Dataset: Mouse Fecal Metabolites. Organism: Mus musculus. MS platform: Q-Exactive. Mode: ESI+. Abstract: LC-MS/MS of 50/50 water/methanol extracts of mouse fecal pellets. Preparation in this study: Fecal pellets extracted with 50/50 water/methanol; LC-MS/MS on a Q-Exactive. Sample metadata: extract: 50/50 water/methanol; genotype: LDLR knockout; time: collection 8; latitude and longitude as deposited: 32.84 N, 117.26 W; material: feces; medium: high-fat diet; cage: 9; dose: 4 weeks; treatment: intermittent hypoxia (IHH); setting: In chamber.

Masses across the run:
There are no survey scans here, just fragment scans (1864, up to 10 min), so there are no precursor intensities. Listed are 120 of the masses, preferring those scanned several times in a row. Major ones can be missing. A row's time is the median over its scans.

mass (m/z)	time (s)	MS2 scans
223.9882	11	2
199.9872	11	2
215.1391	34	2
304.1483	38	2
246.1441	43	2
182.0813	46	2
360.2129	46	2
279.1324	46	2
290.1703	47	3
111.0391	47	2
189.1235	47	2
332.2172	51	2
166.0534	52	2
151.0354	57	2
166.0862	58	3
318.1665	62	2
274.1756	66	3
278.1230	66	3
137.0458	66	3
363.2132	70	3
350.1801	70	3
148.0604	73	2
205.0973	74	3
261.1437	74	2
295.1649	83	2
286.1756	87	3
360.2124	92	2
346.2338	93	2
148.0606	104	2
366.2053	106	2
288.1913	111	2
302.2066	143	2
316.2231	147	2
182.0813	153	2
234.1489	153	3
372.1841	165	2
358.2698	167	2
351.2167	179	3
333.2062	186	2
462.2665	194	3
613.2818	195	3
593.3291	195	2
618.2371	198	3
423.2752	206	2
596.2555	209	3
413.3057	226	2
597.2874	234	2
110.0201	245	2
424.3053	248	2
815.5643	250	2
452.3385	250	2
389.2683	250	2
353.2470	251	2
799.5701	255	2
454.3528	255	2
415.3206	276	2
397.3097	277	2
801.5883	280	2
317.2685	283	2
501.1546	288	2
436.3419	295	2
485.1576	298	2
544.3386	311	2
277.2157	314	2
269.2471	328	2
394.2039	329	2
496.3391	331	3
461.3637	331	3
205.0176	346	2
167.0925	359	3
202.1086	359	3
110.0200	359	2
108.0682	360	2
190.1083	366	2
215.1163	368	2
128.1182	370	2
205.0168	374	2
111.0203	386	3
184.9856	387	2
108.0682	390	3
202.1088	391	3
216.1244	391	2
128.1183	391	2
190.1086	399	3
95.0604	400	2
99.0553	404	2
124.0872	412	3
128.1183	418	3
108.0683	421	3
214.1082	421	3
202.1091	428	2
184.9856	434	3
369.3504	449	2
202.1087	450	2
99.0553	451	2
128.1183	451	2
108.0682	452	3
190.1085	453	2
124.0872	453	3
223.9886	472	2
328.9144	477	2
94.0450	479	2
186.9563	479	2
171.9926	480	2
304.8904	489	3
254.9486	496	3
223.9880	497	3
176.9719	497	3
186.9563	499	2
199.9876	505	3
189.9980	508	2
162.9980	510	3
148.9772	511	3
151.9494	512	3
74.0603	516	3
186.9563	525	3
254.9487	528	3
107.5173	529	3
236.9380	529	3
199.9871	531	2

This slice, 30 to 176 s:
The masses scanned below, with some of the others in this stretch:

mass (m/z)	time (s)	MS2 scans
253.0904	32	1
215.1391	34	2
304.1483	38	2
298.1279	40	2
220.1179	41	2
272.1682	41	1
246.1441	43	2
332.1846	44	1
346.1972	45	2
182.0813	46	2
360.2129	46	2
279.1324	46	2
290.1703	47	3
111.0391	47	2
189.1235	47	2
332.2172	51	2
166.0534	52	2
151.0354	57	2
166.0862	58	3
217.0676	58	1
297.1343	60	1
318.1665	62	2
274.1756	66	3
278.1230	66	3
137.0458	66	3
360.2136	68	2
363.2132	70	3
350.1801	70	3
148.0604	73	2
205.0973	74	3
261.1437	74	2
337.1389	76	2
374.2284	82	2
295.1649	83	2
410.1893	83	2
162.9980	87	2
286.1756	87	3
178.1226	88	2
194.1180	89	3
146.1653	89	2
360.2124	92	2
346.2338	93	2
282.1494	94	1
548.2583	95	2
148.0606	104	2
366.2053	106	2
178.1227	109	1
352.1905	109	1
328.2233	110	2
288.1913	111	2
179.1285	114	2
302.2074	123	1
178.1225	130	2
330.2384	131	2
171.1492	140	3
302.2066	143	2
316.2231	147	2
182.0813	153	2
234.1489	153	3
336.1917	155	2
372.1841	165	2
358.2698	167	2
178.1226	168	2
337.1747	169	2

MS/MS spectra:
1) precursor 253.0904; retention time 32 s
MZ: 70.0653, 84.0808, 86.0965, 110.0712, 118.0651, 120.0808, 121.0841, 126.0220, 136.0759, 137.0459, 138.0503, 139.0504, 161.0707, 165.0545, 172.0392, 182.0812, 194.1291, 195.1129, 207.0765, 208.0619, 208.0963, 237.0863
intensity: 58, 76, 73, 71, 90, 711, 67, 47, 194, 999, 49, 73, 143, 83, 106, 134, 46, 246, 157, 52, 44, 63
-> Small ions: 70.0653 C4H8N+.

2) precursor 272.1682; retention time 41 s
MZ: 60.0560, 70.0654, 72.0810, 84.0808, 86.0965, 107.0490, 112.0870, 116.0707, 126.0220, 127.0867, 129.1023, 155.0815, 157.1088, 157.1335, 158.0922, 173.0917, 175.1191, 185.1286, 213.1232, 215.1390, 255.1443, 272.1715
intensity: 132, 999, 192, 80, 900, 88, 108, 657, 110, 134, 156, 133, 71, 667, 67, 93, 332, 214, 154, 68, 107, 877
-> Small ions: 116.0707 C5H10NO2+, 86.0965 C5H12N+, 84.0808 C5H10N+, 72.0810 C4H10N+, 70.0654 C4H8N+. Possible markers: 86.0965 (leucine or isoleucine immonium), 70.0654 (proline immonium).

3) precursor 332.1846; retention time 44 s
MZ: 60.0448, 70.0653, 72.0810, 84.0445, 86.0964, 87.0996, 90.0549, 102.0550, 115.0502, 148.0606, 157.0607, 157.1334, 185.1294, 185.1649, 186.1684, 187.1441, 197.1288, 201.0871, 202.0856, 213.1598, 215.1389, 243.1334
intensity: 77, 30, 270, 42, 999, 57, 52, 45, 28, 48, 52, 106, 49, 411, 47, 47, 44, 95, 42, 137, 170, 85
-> Small ions: 90.0549 C3H8NO2+, 86.0964 C5H12N+, 72.0810 C4H10N+, 60.0448 C2H6NO+. Possible markers: 86.0964 (leucine or isoleucine immonium).

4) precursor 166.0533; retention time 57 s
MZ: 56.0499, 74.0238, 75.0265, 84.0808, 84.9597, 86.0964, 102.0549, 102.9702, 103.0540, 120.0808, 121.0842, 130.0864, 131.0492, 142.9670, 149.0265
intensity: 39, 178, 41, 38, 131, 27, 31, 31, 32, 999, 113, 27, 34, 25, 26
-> Ion formula probably C5H12NO3S+. Some main peaks are unassigned, so the spectrum may be mixed.

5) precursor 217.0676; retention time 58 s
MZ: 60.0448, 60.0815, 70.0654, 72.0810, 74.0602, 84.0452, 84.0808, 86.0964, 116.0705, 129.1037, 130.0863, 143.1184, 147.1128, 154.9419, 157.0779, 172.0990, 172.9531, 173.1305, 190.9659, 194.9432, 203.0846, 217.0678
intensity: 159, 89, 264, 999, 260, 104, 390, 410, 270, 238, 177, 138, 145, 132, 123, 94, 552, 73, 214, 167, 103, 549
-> Unassigned.

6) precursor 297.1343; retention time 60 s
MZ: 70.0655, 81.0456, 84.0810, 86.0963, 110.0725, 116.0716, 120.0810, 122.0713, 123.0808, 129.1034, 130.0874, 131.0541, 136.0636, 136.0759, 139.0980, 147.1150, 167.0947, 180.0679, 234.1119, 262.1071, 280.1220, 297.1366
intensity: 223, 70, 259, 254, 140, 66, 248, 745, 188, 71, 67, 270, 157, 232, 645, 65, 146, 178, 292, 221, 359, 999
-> Small ions: 130.0874 C6H12NO2+, 129.1034 C6H13N2O+, 120.0810 C8H10N+, 116.0716 C5H10NO2+, 86.0963 C5H12N+, 84.0810 C5H10N+, 81.0456 C4H5N2+, 70.0655 C4H8N+. Possible markers: 120.0810 (phenylalanine immonium), 86.0963 (leucine or isoleucine immonium), 84.0810 (lysine or pipecolate immonium).

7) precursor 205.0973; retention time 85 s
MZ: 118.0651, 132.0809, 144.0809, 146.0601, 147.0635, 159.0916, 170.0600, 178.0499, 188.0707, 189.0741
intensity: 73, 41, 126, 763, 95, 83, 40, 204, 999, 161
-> [M+H]+ of Tryptophan (C11H12N2O2); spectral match. NC(Cc1c[nH]c2ccccc12)C(=O)O The isomer O=C(O)CNCc1c[nH]c2ccccc12 fits about as well.
Peak assignments: 118.0651 = C8H8N+ loss of C3H5NO2 | 132.0809 = C9H10N+ loss of C2H3NO2 | 144.0809 = C10H10N+ loss of CH3NO2 | 146.0601 = C9H8NO+ loss of C2H5NO | 159.0916 = C10H11N2+ loss of CH2O2 | 170.0600 = C11H8NO+ loss of H2O + NH3 | 188.0707 = C11H10NO2+ loss of NH3

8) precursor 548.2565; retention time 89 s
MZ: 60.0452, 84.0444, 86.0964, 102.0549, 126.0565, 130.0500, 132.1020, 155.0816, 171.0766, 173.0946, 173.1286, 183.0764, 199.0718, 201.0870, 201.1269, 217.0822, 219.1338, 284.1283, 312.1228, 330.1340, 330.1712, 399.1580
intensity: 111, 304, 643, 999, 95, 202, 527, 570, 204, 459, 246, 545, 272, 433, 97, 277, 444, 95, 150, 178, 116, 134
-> Likely formula C22H37N5O11 ([M+H]+, ion C22H38N5O11+). Estimated probability 0.99. Class: Polypeptides.
Peak assignments: 60.0452 = C2H6NO+ | 84.0444 = C4H6NO+ | 86.0964 = C5H12N+ | 102.0549 = C4H8NO2+ | 130.0500 = C5H8NO3+ | 132.1020 = C6H14NO2+ | 155.0816 = C7H11N2O2+ | 171.0766 = C7H11N2O3+ | 173.0946 = C10H11N3+• | 173.1286 = C8H17N2O2+ | 183.0764 = C8H11N2O3+ | 199.0718 = C8H11N2O4+ | 201.0870 = C8H13N2O4+ | 201.1269 = C14H17O+ | 217.0822 = C8H13N2O5+ | 219.1338 = C9H19N2O4+ | 284.1283 = C17H18NO3+ | 330.1712 = C19H24NO4+ | 399.1580 = C14H27N2O11+
Possible structures for C22H37N5O11 [M+H]+ (probability): CC(C)CC(NC(=O)C(CO)NC(=O)C(CCC(=O)O)NC(=O)C(C)NC(=O)C(N)CCC(=O)O)C(=O)O (in silico), p=15% | something else, p=85%

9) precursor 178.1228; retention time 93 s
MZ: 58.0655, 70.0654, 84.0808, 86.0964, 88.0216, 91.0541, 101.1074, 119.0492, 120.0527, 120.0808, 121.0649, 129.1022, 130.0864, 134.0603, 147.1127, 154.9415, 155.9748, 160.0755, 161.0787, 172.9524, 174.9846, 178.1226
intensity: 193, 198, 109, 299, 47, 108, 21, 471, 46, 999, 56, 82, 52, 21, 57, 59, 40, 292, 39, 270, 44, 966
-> The ion is C11H16NO+. Estimated probability 0.98.
Peak assignments: 58.0655 = C3H8N+ | 70.0654 = C4H8N+ | 84.0808 = C5H10N+ loss of C6H6O | 86.0964 = C5H12N+ loss of C6H4O | 91.0541 = C7H7+ loss of C4H9NO | 119.0492 = C8H7O+ loss of C3H9N | 120.0808 = C8H10N+ loss of C3H6O | 121.0649 = C8H9O+ loss of C3H7N | 178.1226 = precursor
Possible structures for C11H16NO [M]+ (probability): trimethyl(phenacyl)azanium, C[N+](C)(C)CC(=O)c1ccccc1, p=39% | something else, p=61%

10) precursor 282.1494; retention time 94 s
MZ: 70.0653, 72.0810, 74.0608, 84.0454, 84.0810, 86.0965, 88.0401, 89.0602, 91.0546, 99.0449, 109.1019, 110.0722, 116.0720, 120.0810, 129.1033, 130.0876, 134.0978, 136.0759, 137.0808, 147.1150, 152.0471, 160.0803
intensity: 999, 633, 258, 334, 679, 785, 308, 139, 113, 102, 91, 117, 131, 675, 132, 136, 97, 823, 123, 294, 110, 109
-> Formula candidates: C18H20NO2+ 0.85. The first would be C18H19NO2 as [M+H]+. If C18H20NO2+: assigned ions: 136.0759 C8H10NO+, 120.0810 C8H10N+, 109.1019 C8H13+, 99.0449 C5H7O2+, 91.0546 C7H7+, 88.0401 C3H6NO2+, 86.0965 C5H12N+, 84.0810 C5H10N+, 84.0454 C4H6NO+, 74.0608 C3H8NO+, 72.0810 C4H10N+, 70.0653 C4H8N+.

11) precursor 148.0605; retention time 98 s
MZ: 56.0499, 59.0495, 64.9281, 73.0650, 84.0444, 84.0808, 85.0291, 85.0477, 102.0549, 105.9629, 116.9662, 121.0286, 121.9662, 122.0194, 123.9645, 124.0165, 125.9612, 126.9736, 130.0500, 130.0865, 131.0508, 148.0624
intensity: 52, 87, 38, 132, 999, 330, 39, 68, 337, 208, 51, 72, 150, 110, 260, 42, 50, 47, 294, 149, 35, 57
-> [M+H]+ of C5H9NO4: glutamic acid, NC(CCC(=O)O)C(=O)O. Estimated probability 0.92.
Peak assignments: 56.0499 = C3H6N+ loss of C2H4O4 | 59.0495 = C3H7O+ loss of C2H3NO3 | 73.0650 = C4H9O+ loss of CHNO3 | 84.0444 = C4H6NO+ loss of CH2O2 + H2O | 102.0549 = C4H8NO2+ loss of CH2O2 | 130.0500 = C5H8NO3+ loss of H2O
Possible structures for C5H9NO4 [M+H]+ (probability): glutamic acid, NC(CCC(=O)O)C(=O)O, p=92% | something else, p=8%

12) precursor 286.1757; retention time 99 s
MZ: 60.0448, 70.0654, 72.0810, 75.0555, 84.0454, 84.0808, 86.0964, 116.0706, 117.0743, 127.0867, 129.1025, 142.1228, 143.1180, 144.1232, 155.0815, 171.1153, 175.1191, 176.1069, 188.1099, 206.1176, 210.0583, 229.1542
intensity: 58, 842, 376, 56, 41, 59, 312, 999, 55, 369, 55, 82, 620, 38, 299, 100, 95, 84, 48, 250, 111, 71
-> Likely formula C13H23N3O4 ([M+H]+, ion C13H24N3O4+). Estimated probability 0.97.
Peak assignments: 60.0448 = C2H6NO+ | 70.0654 = C4H8N+ | 72.0810 = C4H10N+ | 75.0555 = C2H7N2O+ | 84.0454 = C4H6NO+ | 84.0808 = C5H10N+ | 86.0964 = C5H12N+ | 116.0706 = C5H10NO2+ | 127.0867 = C6H11N2O+ | 129.1025 = C6H13N2O+ | 142.1228 = C8H16NO+ | 143.1180 = C7H15N2O+ | 155.0815 = C7H11N2O2+ | 176.1069 = C11H14NO+ | 206.1176 = C12H16NO2+ | 229.1542 = C11H21N2O3+ loss of C2H3NO

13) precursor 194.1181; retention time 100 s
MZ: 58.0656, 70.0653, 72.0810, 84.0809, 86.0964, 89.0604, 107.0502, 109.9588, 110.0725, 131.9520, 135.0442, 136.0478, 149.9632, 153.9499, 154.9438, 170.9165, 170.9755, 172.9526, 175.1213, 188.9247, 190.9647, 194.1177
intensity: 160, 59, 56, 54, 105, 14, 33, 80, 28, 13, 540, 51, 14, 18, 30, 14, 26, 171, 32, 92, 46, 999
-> The ion is C11H16NO2+. Estimated probability 0.99.
Peak assignments: 58.0656 = C3H8N+ | 70.0653 = C4H8N+ | 72.0810 = C4H10N+ | 84.0809 = C5H10N+ | 86.0964 = C5H12N+ | 107.0502 = C7H7O+ loss of C4H9NO | 135.0442 = C8H7O2+ loss of C3H9N | 194.1177 = precursor

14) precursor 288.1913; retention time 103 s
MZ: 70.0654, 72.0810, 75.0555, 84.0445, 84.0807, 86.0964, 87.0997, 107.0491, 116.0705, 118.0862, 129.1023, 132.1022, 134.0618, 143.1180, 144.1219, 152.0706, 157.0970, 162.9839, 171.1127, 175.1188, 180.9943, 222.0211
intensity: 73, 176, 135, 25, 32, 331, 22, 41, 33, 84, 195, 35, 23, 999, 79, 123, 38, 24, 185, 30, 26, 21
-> Likely formula C13H25N3O4 ([M+H]+, ion C13H26N3O4+). Estimated probability 0.97.
Peak assignments: 70.0654 = C4H8N+ | 72.0810 = C4H10N+ | 75.0555 = C2H7N2O+ | 86.0964 = C5H12N+ | 107.0491 = C7H7O+ | 118.0862 = C5H12NO2+ | 129.1023 = C6H13N2O+ | 143.1180 = C7H15N2O+ | 152.0706 = C8H10NO2+ | 171.1127 = C8H15N2O2+
Possible structures for C13H25N3O4 [M+H]+ (probability): Gly-Ile-Val, CCC(C)C(NC(=O)CN)C(=O)NC(C(=O)O)C(C)C, p=23% | Gly-Leu-Val, CC(C)CC(NC(=O)CN)C(=O)NC(C(=O)O)C(C)C, p=7% | something else, p=70%

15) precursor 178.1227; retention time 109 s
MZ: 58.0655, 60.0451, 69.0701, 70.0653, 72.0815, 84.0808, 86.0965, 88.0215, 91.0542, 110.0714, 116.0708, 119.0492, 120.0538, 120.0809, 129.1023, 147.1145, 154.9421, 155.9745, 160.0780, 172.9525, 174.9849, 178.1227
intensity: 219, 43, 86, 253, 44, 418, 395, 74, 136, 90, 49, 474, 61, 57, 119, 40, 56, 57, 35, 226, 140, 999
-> The ion is C11H16NO+. Estimated probability 0.99.
Peak assignments: 58.0655 = C3H8N+ | 60.0451 = C2H6NO+ | 69.0701 = C5H9+ | 70.0653 = C4H8N+ | 72.0815 = C4H10N+ | 84.0808 = C5H10N+ loss of C6H6O | 86.0965 = C5H12N+ loss of C6H4O | 91.0542 = C7H7+ loss of C4H9NO | 119.0492 = C8H7O+ loss of C3H9N | 120.0809 = C8H10N+ loss of C3H6O | 178.1227 = precursor
Possible structures for C11H16NO [M]+ (probability): (2-formylphenyl)methyl-trimethylazanium, C[N+](C)(C)Cc1ccccc1C=O, p=28% | (3-formylphenyl)methyl-trimethylazanium, C[N+](C)(C)Cc1cccc(C=O)c1, p=22% | trimethyl(phenacyl)azanium, C[N+](C)(C)CC(=O)c1ccccc1, p=10% | something else, p=40%

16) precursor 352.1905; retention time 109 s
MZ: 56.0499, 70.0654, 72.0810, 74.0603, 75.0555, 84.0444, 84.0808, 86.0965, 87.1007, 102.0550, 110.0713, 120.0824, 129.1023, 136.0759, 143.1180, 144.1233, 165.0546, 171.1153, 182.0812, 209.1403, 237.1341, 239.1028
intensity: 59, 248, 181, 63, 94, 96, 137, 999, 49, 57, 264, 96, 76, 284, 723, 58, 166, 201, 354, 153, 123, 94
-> Ion formula probably C14H30N3O5S+. Another ion of the same compound would help confirm this. Estimated probability 0.84.
Peak assignments: 56.0499 = C3H6N+ | 70.0654 = C4H8N+ | 72.0810 = C4H10N+ | 74.0603 = C3H8NO+ | 75.0555 = C2H7N2O+ | 84.0444 = C4H6NO+ | 84.0808 = C5H10N+ | 86.0965 = C5H12N+ | 102.0550 = C4H8NO2+ | 110.0713 = C5H8N3+ | 129.1023 = C6H13N2O+ | 136.0759 = C8H10NO+ | 143.1180 = C7H15N2O+ | 165.0546 = C9H9O3+ | 182.0812 = C9H12NO3+ | 209.1403 = C12H19NO2+•

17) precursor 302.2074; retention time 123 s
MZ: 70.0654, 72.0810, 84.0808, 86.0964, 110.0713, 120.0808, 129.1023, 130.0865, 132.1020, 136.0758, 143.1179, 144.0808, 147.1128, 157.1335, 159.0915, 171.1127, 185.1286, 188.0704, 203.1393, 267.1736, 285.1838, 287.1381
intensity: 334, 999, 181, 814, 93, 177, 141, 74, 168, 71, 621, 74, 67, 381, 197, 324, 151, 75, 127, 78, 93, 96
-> Likely formula C14H27N3O4 ([M+H]+, ion C14H28N3O4+). Estimated probability 0.94.
Peak assignments: 70.0654 = C4H8N+ | 72.0810 = C4H10N+ | 84.0808 = C5H10N+ | 86.0964 = C5H12N+ | 110.0713 = C5H8N3+ | 120.0808 = C8H10N+ | 129.1023 = C6H13N2O+ | 130.0865 = C6H12NO2+ | 132.1020 = C6H14NO2+ | 136.0758 = C8H10NO+ | 143.1179 = C7H15N2O+ | 144.0808 = C10H10N+ | 147.1128 = C6H15N2O2+ | 157.1335 = C8H17N2O+ | 159.0915 = C10H11N2+ | 171.1127 = C8H15N2O2+ | 185.1286 = C9H17N2O2+ | 203.1393 = C9H19N2O3+ loss of C5H9NO
Possible structures for C14H27N3O4 [M+H]+ (probability): Ala-Val-Ile, CCC(C)C(NC(=O)C(NC(=O)C(C)N)C(C)C)C(=O)O, p=17% | Ala-Val-Leu, CC(C)CC(NC(=O)C(NC(=O)C(C)N)C(C)C)C(=O)O, p=12% | something else, p=71%

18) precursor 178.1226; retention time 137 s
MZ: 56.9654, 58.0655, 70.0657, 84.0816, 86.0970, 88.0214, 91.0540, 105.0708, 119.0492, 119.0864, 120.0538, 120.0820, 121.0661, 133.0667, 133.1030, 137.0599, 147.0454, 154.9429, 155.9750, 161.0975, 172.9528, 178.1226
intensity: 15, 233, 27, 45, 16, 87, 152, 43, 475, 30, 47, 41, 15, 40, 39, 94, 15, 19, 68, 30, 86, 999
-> Likely formula C11H15NO ([M+H]+, ion C11H16NO+). Estimated probability 0.96.
Peak assignments: 58.0655 = C3H8N+ | 70.0657 = C4H8N+ | 84.0816 = C5H10N+ loss of C6H6O | 91.0540 = C7H7+ loss of C4H9NO | 105.0708 = C8H9+ loss of C3H7NO | 119.0492 = C8H7O+ loss of C3H9N | 119.0864 = C9H11+ loss of C2H5NO | 178.1226 = precursor

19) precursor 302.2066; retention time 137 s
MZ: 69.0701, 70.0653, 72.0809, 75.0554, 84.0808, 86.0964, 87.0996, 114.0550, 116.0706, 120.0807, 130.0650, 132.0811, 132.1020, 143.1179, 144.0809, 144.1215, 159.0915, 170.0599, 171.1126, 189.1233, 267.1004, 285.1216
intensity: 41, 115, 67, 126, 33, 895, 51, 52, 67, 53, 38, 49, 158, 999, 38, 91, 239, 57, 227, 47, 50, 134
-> Likely formula C14H27N3O4 ([M+H]+, ion C14H28N3O4+). Estimated probability 0.97.
Peak assignments: 69.0701 = C5H9+ | 70.0653 = C4H8N+ | 72.0809 = C4H10N+ | 75.0554 = C2H7N2O+ | 86.0964 = C5H12N+ | 114.0550 = C5H8NO2+ | 116.0706 = C5H10NO2+ | 120.0807 = C8H10N+ | 132.0811 = C9H10N+ | 132.1020 = C6H14NO2+ | 143.1179 = C7H15N2O+ | 159.0915 = C10H11N2+ | 171.1126 = C8H15N2O2+ | 189.1233 = C8H17N2O3+
Possible structures for C14H27N3O4 [M+H]+ (probability): CC(C)CC(N)C(=O)NCC(=O)NC(CC(C)C)C(=O)O, p=13% | Leu-Gly-Ile, CCC(C)C(NC(=O)CNC(=O)C(N)CC(C)C)C(=O)O, p=8% | Ile-Gly-Leu, CCC(C)C(N)C(=O)NCC(=O)NC(CC(C)C)C(=O)O, p=7% | Ile-Gly-Ile, CCC(C)C(N)C(=O)NCC(=O)NC(C(=O)O)C(C)CC, p=5% | something else, p=67%

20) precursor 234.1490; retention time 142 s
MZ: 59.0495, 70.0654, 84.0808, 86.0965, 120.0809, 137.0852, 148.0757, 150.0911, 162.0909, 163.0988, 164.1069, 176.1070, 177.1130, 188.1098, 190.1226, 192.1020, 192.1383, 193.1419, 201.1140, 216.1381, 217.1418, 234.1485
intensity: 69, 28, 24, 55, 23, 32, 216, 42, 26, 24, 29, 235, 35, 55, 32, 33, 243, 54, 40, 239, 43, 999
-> The ion is C14H20NO2+. Estimated probability 1.00.
Peak assignments: 59.0495 = C3H7O+ | 70.0654 = C4H8N+ | 84.0808 = C5H10N+ | 86.0965 = C5H12N+ | 120.0809 = C8H10N+ | 148.0757 = C9H10NO+ loss of C5H10O | 150.0911 = C9H12NO+ loss of C5H8O | 162.0909 = C10H12NO+ loss of C4H8O | 163.0988 = C10H13NO+• | 164.1069 = C10H14NO+ loss of C4H6O | 176.1070 = C11H14NO+ loss of C3H6O | 190.1226 = C12H16NO+ loss of C2H4O | 192.1020 = C11H14NO2+ loss of C3H6 | 192.1383 = C12H18NO+ loss of C2H2O | 201.1140 = C13H15NO+• | 216.1381 = C14H18NO+ loss of H2O | 234.1485 = precursor

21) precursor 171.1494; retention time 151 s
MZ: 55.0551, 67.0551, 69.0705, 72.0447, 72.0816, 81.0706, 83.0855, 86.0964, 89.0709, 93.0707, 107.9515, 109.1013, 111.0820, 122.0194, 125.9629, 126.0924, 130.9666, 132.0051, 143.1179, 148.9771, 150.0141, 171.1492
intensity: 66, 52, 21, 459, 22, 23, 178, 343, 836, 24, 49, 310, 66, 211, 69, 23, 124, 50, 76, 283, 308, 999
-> Likely formula C9H18N2O ([M+H]+, ion C9H19N2O+). Estimated probability 0.95.
Peak assignments: 55.0551 = C4H7+ | 67.0551 = C5H7+ | 72.0447 = C3H6NO+ loss of C6H13N | 83.0855 = C6H11+ loss of C3H8N2O | 86.0964 = C5H12N+ loss of C4H7NO | 89.0709 = C3H9N2O+ loss of C6H10 | 109.1013 = C8H13+ loss of CH6N2O | 143.1179 = C7H15N2O+ loss of C2H4 | 171.1492 = precursor

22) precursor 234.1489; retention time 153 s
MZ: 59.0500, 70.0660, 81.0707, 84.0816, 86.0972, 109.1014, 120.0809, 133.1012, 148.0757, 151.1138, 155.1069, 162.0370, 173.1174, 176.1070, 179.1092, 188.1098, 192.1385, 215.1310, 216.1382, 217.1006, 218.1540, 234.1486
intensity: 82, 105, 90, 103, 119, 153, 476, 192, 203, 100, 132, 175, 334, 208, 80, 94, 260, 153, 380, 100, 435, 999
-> Ion formula probably C14H20NO2+. Estimated probability 0.69.
Peak assignments: 59.0500 = C3H7O+ | 70.0660 = C4H8N+ | 81.0707 = C6H9+ | 84.0816 = C5H10N+ | 86.0972 = C5H12N+ | 109.1014 = C8H13+ | 120.0809 = C8H10N+ | 133.1012 = C10H13+ | 148.0757 = C9H10NO+ loss of C5H10O | 155.1069 = C9H15O2+ loss of C5H5N | 176.1070 = C11H14NO+ loss of C3H6O | 192.1385 = C12H18NO+ loss of C2H2O | 215.1310 = C14H17NO+• | 216.1382 = C14H18NO+ loss of H2O | 234.1486 = precursor

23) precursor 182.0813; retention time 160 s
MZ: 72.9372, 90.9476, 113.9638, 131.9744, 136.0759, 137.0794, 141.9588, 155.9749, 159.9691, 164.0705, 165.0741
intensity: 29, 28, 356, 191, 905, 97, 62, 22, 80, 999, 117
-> Likely formula C9H11NO3 ([M+H]+, ion C9H12NO3+). Estimated probability 0.90.
Peak assignments: 136.0759 = C8H10NO+ loss of CH2O2 | 164.0705 = C9H10NO2+ loss of H2O

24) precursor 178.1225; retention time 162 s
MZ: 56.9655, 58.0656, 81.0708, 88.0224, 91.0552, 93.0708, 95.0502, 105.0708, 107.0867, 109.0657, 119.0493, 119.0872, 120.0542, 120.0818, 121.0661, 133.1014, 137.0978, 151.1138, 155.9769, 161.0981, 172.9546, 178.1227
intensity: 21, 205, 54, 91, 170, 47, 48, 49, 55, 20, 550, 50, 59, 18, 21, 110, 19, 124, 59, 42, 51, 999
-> The ion is C11H16NO+. Estimated probability 1.00.
Peak assignments: 58.0656 = C3H8N+ | 81.0708 = C6H9+ loss of C5H7NO | 91.0552 = C7H7+ loss of C4H9NO | 93.0708 = C7H9+ loss of C4H7NO | 95.0502 = C6H7O+ loss of C5H9N | 105.0708 = C8H9+ loss of C3H7NO | 119.0493 = C8H7O+ loss of C3H9N | 133.1014 = C10H13+ loss of CH3NO | 178.1227 = precursor
Possible structures for C11H16NO [M]+ (probability): (2-formylphenyl)methyl-trimethylazanium, C[N+](C)(C)Cc1ccccc1C=O, p=16% | trimethyl(phenacyl)azanium, C[N+](C)(C)CC(=O)c1ccccc1, p=9% | (3-formylphenyl)methyl-trimethylazanium, C[N+](C)(C)Cc1cccc(C=O)c1, p=6% | something else, p=69%

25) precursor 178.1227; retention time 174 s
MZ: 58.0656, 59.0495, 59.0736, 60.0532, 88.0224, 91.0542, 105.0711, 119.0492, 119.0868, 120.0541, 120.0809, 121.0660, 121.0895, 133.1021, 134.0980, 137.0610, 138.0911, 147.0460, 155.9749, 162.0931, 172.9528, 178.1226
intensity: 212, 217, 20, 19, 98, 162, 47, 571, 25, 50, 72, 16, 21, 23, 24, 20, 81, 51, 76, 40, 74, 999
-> The ion is C11H16NO+. Estimated probability 1.00.
Peak assignments: 58.0656 = C3H8N+ | 59.0495 = C3H7O+ | 91.0542 = C7H7+ loss of C4H9NO | 119.0492 = C8H7O+ loss of C3H9N | 120.0809 = C8H10N+ loss of C3H6O | 138.0911 = C8H12NO+ loss of C3H4 | 178.1226 = precursor
Possible structures for C11H16NO [M]+ (probability): (2-formylphenyl)methyl-trimethylazanium, C[N+](C)(C)Cc1ccccc1C=O, p=13% | trimethyl(phenacyl)azanium, C[N+](C)(C)CC(=O)c1ccccc1, p=9% | [(E)-2-(4-hydroxyphenyl)ethenyl]-trimethylazanium, C[N+](C)(C)C=Cc1ccc(O)cc1, p=3% | something else, p=75%

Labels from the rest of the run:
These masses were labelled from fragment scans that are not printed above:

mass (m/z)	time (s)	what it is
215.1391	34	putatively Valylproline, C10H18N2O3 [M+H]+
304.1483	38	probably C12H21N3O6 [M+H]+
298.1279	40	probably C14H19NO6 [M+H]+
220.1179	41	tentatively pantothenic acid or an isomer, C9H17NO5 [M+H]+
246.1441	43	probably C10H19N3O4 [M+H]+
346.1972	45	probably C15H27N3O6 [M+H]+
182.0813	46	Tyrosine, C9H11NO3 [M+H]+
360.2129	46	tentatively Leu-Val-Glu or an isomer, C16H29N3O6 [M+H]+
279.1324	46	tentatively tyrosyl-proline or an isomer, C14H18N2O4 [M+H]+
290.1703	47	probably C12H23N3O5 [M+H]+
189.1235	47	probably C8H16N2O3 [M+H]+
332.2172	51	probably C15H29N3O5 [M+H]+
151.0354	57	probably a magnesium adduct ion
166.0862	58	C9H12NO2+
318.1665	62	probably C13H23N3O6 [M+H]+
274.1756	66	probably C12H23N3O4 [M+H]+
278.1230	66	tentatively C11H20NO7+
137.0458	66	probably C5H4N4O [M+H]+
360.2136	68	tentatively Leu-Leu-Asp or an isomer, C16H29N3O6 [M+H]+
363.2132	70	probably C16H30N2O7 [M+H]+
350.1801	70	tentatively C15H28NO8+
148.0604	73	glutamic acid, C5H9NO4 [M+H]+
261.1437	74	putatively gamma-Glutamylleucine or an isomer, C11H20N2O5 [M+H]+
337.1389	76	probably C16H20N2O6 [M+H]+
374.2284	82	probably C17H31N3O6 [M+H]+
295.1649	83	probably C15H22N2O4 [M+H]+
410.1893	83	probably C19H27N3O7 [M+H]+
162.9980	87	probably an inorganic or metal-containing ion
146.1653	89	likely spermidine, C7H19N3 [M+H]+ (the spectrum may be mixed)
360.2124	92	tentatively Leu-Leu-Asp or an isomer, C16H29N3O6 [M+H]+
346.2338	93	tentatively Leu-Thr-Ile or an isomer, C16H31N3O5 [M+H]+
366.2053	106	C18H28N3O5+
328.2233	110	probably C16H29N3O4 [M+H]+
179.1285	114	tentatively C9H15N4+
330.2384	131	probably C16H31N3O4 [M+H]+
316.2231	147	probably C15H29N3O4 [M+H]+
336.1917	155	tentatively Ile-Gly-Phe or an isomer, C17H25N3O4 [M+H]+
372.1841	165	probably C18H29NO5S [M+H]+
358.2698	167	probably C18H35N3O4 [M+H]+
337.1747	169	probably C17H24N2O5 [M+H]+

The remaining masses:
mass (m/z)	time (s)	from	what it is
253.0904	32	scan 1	unlabelled
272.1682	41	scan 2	unlabelled
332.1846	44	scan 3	unlabelled
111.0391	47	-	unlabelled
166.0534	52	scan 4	tentatively C5H12NO3S+ (the spectrum may be mixed)
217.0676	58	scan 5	unlabelled
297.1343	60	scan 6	unlabelled
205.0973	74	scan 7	putatively Tryptophan or an isomer, C11H12N2O2 [M+H]+
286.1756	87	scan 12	probably C13H23N3O4 [M+H]+
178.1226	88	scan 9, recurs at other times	C11H16NO+ (perhaps background, or a peak's tail)
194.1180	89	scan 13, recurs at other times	C11H16NO2+ (perhaps background, or a peak's tail)
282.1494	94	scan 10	unlabelled
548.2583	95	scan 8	probably C22H37N5O11 [M+H]+
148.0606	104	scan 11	glutamic acid, C5H9NO4 [M+H]+
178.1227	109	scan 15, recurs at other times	C11H16NO+ (perhaps background, or a peak's tail)
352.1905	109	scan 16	tentatively C14H30N3O5S+
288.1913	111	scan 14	probably C13H25N3O4 [M+H]+
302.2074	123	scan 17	probably C14H27N3O4 [M+H]+
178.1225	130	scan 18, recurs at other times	probably C11H15NO [M+H]+ (perhaps background, or a peak's tail)
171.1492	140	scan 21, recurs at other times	probably C9H18N2O [M+H]+ (perhaps background, or a peak's tail)
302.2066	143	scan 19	probably C14H27N3O4 [M+H]+
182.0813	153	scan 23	probably C9H11NO3 [M+H]+
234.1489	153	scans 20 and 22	C14H20NO2+
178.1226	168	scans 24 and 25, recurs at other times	C11H16NO+ (perhaps background, or a peak's tail)